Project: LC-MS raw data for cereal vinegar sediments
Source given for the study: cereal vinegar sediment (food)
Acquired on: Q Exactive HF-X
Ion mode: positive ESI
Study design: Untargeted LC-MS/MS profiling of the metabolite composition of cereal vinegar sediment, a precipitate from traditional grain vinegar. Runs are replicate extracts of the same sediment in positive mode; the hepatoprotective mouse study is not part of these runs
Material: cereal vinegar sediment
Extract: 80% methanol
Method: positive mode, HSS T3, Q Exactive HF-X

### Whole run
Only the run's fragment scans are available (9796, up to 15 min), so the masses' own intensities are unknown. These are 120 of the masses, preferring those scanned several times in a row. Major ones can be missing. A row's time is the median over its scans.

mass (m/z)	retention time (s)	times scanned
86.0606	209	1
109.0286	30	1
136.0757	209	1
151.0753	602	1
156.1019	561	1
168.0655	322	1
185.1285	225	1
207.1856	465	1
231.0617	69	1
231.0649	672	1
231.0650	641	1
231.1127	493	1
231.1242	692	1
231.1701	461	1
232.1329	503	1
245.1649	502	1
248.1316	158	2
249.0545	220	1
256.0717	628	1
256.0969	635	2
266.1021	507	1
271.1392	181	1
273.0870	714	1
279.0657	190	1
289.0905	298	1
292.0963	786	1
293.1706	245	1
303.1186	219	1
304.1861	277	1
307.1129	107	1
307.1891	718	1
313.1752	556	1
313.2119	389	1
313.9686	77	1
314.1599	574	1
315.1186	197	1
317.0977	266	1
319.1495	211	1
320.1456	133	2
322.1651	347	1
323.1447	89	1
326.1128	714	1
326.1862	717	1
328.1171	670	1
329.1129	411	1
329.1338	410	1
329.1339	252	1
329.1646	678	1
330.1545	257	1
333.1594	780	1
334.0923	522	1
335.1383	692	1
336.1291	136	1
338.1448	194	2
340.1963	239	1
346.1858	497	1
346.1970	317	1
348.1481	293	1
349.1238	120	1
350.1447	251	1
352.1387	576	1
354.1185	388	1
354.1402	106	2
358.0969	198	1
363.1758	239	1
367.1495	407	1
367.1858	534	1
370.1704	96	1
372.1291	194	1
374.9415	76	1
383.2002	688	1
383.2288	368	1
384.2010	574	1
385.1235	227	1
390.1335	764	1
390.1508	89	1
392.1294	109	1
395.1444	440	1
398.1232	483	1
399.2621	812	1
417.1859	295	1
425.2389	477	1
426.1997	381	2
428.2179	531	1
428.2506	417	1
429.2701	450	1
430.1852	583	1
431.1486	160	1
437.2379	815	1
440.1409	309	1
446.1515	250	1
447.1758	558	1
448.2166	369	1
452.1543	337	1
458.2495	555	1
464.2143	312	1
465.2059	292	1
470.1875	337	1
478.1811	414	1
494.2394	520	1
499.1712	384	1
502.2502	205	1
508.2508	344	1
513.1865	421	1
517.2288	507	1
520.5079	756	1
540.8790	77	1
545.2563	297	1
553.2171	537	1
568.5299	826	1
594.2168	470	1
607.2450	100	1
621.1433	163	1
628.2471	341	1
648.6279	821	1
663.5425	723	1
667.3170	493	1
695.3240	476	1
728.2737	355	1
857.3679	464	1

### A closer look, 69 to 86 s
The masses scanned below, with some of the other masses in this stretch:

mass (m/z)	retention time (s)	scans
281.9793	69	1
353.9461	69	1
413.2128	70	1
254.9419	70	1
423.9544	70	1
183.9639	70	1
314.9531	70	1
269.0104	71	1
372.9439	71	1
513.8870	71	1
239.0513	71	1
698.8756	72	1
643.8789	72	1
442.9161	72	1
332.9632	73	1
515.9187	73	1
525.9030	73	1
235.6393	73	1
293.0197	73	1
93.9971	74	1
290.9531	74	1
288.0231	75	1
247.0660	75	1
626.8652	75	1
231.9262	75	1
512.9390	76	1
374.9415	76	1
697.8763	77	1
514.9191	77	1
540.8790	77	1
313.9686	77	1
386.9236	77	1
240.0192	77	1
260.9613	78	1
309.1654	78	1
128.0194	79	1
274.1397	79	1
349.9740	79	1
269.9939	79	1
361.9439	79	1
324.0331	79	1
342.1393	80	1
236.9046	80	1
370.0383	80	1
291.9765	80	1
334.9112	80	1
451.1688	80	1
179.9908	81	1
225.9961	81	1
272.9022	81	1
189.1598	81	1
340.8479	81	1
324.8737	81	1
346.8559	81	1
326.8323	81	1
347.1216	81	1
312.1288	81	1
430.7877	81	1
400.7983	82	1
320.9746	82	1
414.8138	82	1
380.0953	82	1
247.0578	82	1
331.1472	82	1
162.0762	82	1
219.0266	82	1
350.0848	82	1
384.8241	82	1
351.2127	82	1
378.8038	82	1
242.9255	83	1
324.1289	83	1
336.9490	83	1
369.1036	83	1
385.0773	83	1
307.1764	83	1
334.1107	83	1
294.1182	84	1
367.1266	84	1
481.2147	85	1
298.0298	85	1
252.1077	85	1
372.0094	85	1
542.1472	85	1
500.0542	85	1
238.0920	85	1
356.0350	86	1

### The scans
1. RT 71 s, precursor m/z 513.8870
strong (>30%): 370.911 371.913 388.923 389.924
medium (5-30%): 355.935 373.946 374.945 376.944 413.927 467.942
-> Likely inorganic or metal-containing ion. Confidence 0.65.

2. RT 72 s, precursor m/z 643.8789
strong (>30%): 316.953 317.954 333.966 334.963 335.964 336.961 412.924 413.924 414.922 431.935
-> Likely inorganic or metal-containing ion. Confidence 0.65.

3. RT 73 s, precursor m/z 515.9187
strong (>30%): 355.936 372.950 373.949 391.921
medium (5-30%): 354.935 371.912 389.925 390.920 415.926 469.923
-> Likely inorganic or metal-containing ion. Confidence 0.65.

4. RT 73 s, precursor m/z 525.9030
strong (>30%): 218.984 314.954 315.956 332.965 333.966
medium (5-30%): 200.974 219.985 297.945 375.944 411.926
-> Likely inorganic or metal-containing ion. Confidence 0.65.

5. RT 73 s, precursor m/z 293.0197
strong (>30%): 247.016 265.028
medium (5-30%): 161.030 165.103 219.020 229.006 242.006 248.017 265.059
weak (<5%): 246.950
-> Mass differences fit CH2O2 to 247.016, CH2O2 + H2O to 229.006. No confident formula. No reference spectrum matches.

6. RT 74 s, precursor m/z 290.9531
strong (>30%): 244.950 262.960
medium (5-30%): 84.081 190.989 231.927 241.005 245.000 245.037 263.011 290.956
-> Mass differences fit CO to 262.960, CH2O2 to 244.950. By mass alone: 84.081 C5H10N+. No confident formula. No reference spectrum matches.

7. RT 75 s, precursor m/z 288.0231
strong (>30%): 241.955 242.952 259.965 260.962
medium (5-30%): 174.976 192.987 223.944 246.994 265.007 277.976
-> Likely inorganic or metal-containing ion. Confidence 0.65.

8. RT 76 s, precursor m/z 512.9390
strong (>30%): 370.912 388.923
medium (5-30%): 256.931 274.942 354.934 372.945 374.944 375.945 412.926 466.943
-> Likely inorganic or metal-containing ion. Confidence 0.65.

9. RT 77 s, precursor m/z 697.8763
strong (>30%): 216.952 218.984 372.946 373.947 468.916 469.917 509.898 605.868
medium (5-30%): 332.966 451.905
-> Likely inorganic or metal-containing ion. Confidence 0.65.

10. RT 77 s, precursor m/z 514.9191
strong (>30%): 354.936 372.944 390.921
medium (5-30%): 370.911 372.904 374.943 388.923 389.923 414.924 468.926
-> Likely inorganic or metal-containing ion. Confidence 0.80.

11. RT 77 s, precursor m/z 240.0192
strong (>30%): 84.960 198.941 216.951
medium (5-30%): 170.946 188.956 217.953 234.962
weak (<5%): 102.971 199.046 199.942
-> Likely inorganic or metal-containing ion. Confidence 0.65.

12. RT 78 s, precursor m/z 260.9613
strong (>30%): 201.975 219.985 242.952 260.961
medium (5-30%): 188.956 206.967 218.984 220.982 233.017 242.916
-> Likely inorganic or metal-containing ion. Confidence 0.65.

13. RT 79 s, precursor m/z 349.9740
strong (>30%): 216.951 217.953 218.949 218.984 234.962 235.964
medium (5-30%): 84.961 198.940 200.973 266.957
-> Likely inorganic or metal-containing ion. Confidence 0.65.

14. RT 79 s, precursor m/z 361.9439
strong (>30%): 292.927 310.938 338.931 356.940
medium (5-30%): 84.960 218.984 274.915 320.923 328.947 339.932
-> Likely inorganic or metal-containing ion. Confidence 0.80.

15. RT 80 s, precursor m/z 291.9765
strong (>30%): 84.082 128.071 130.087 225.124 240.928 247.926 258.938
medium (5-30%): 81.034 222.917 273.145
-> By mass alone: 84.082 C5H10N+, 81.034 C5H5O+. Commonly read as 84.082 (lysine or pipecolate immonium), though other structures fit. No confident formula. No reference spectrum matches.

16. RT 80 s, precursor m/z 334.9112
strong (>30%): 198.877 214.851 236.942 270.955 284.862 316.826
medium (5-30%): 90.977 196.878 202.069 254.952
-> Likely inorganic or metal-containing ion. Confidence 0.65.

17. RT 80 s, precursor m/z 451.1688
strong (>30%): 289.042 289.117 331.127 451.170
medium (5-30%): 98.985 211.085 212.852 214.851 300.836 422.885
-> Mass differences fit C6H10O5 to 289.117. No confident formula. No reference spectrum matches.

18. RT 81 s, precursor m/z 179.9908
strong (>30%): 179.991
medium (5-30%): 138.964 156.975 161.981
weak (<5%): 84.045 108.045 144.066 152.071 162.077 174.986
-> Composition C5H3NNaO5+; not identified further. May be an in-source fragment. Confidence 0.93.
Annotated peaks: m/z 179.991 C5H3NNaO5+ precursor; m/z 138.964 C3NaO5+ (loss of C2H3N)

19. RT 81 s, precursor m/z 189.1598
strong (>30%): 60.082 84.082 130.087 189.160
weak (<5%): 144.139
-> Composition C9H21N2O2+; not identified further. Confidence 1.00. Class: Carboxylic acids and derivatives.
Annotated peaks: m/z 189.160 C9H21N2O2+ precursor; m/z 130.087 C6H12NO2+ (loss of C3H9N); m/z 84.082 C5H10N+; m/z 60.082 C3H10N+

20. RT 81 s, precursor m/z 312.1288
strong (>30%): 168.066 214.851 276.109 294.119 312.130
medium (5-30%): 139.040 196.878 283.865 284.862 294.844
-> Ion C11H22NO9+, likely [M+H]+ of C11H21NO9; structure open. Confidence 0.96.
Annotated peaks: m/z 312.130 C11H22NO9+ precursor; m/z 294.119 C11H20NO8+ (loss of H2O); m/z 276.109 C11H18NO7+ (loss of 2 H2O); m/z 168.066 C8H10NO3+; m/z 139.040 C7H7O3+

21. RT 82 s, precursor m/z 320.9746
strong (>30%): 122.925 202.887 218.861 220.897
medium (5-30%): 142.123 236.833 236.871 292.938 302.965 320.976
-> Likely inorganic or metal-containing ion. Confidence 0.80.

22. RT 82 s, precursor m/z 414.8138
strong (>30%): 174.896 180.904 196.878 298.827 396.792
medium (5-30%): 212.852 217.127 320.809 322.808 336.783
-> Likely inorganic or metal-containing ion. Confidence 0.80.

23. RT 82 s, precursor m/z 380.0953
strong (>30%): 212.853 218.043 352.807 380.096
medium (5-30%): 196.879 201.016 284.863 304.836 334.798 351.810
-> Best ion formula, uncertain: C12H23KNO10+. Another ion of the same compound would help confirm this. Much of the strong signal is not assigned to this ion.

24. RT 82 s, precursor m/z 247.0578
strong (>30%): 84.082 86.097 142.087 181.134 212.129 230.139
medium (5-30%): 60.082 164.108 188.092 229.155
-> By mass alone: 142.087 C7H12NO2+. No confident formula. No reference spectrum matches.

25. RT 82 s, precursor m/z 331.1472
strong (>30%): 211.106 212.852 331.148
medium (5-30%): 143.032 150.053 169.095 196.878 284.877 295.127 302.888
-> Ion C12H24N2NaO7+, likely [M+Na]+ of C12H24N2O7; structure open. Confidence 1.00.
Annotated peaks: m/z 331.148 C12H24N2NaO7+ precursor; m/z 211.106 C8H16N2NaO3+; m/z 169.095 C6H14N2NaO2+; m/z 150.053 C6H9NNaO2+; m/z 143.032 C4H8NaO4+

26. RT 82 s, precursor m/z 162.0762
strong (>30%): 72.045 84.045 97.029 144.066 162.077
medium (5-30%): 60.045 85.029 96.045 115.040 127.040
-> Composition C6H12NO4+; not identified further. Confidence 1.00.
Annotated peaks: m/z 162.077 C6H12NO4+ precursor; m/z 144.066 C6H10NO3+ (loss of H2O); m/z 127.040 C6H7O3+ (loss of H2O + NH3); m/z 115.040 C5H7O3+ (loss of CH5NO); m/z 97.029 C5H5O2+; m/z 96.045 C5H6NO+; m/z 85.029 C4H5O2+ (loss of C2H7NO2); m/z 84.045 C4H6NO+ (loss of C2H6O3); m/z 72.045 C3H6NO+ (loss of C3H6O3); m/z 60.045 C2H6NO+

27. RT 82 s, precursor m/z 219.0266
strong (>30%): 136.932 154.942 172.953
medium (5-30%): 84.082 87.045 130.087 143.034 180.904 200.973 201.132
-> No confident formula. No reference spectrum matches.

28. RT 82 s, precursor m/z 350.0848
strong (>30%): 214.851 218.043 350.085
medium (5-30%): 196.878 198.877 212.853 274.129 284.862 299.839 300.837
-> Elutes with scan 20, and the two masses fit one molecule, C11H21NO9, as [M+H]+ there and [M+K]+ here. The ion is then C11H21KNO9+.

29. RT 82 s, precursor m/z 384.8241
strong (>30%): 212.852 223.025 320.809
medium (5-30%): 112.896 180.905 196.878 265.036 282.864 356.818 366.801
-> Likely inorganic or metal-containing ion. Confidence 0.80.

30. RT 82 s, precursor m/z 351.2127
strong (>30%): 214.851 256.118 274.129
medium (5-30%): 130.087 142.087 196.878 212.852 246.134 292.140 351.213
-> Best ion formula, uncertain: C18H32NaO5+. The call may need more than this one scan. Much of the strong signal is not assigned to this ion.

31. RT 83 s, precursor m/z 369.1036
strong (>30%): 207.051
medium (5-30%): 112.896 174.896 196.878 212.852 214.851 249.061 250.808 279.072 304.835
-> Composition C12H23KN2NaO7+; not identified further. Another ion of the same compound would help confirm this. Confidence 0.92.
Annotated peaks: m/z 279.072 C9H17KN2NaO4+ (loss of C3H6O3); m/z 207.051 C6H13KN2NaO2+

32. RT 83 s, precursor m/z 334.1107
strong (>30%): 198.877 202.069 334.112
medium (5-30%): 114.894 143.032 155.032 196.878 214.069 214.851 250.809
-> Ion C11H21NNaO9+, likely [M+Na]+ of C11H21NO9; structure open. Confidence 0.98. Class: Organooxygen compounds.
Annotated peaks: m/z 334.112 C11H21NNaO9+ precursor; m/z 214.069 C7H13NNaO5+; m/z 202.069 C6H13NNaO5+; m/z 155.032 C5H8NaO4+; m/z 143.032 C4H8NaO4+

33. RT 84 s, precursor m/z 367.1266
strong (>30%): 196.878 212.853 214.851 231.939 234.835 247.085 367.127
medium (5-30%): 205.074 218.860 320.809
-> Mass differences fit C6H10O5 to 205.074. No confident formula. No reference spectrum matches.

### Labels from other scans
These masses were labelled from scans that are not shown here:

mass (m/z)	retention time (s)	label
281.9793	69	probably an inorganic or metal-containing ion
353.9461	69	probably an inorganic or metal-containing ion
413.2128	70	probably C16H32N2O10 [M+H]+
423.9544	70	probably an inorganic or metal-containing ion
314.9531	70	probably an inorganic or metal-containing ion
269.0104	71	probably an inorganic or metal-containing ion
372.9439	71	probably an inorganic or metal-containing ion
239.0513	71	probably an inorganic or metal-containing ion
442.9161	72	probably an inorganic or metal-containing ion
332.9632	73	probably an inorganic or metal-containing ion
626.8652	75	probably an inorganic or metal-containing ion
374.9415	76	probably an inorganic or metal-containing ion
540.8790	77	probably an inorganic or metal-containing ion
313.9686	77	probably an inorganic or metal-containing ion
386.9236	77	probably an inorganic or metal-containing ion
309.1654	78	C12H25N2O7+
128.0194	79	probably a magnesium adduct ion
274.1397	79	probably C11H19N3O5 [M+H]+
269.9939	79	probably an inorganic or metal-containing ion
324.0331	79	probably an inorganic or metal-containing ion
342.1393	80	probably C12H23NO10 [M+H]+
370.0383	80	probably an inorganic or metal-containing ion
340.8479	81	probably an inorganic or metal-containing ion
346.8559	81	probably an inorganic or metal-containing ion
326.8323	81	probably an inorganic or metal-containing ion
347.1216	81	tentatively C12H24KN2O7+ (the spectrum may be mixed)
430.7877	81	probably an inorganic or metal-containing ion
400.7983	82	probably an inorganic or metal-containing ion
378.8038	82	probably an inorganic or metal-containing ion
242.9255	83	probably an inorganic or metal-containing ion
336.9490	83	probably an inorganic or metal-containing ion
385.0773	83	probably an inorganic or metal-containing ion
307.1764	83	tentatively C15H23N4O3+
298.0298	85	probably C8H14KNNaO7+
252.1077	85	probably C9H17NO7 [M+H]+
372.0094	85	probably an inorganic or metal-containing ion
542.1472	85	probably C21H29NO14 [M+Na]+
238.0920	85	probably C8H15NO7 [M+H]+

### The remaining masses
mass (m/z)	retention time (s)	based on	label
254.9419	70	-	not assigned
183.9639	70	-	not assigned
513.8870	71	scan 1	probably an inorganic or metal-containing ion
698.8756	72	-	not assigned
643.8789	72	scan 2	probably an inorganic or metal-containing ion
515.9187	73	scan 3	probably an inorganic or metal-containing ion
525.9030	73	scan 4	probably an inorganic or metal-containing ion
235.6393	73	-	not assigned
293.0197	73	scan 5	not assigned
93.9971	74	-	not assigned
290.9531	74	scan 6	not assigned
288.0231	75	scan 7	probably an inorganic or metal-containing ion
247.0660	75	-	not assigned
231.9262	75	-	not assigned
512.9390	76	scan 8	probably an inorganic or metal-containing ion
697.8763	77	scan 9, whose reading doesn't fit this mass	not assigned
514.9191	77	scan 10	probably an inorganic or metal-containing ion
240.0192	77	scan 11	probably an inorganic or metal-containing ion
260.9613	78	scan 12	probably an inorganic or metal-containing ion
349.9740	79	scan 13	probably an inorganic or metal-containing ion
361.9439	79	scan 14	probably an inorganic or metal-containing ion
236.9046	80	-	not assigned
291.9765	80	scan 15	not assigned
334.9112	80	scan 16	probably an inorganic or metal-containing ion
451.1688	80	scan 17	not assigned
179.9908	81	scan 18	probably C5H3NNaO5+
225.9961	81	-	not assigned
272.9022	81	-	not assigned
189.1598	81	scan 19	C9H21N2O2+
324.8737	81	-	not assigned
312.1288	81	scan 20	probably C11H21NO9 [M+H]+
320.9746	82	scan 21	probably an inorganic or metal-containing ion
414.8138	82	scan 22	probably an inorganic or metal-containing ion
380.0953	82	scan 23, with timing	probably [M+K]+ of the molecule that gives 342.1393 (C12H23NO10)
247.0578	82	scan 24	not assigned
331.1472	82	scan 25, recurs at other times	probably C12H24N2O7 [M+Na]+ (perhaps background, or a peak's tail)
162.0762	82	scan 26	C6H12NO4+
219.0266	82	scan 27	not assigned
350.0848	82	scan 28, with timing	probably [M+K]+ of the molecule that gives 312.1288 (C11H21NO9)
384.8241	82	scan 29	probably an inorganic or metal-containing ion
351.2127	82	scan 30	tentatively C18H32NaO5+ (the spectrum may be mixed)
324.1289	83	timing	probably [M+H-H2O]+ of the molecule that gives 342.1393 (C12H23NO10)
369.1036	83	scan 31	probably C12H23KN2NaO7+
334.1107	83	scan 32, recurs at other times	probably C11H21NO9 [M+Na]+ (perhaps background, or a peak's tail)
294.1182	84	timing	probably [M+H-H2O]+ of the molecule that gives 312.1288 (C11H21NO9)
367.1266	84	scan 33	not assigned
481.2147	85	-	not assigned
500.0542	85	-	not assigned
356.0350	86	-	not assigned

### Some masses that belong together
- At 80 s, 3 masses probably come from one molecule, C12H23NO10: 342.1393 [M+H]+, 380.0953 [M+K]+ and 324.1289 [M+H-H2O]+.
- At 81 s, 3 masses probably come from one molecule, C11H21NO9: 312.1288 [M+H]+, 350.0848 [M+K]+ and 294.1182 [M+H-H2O]+.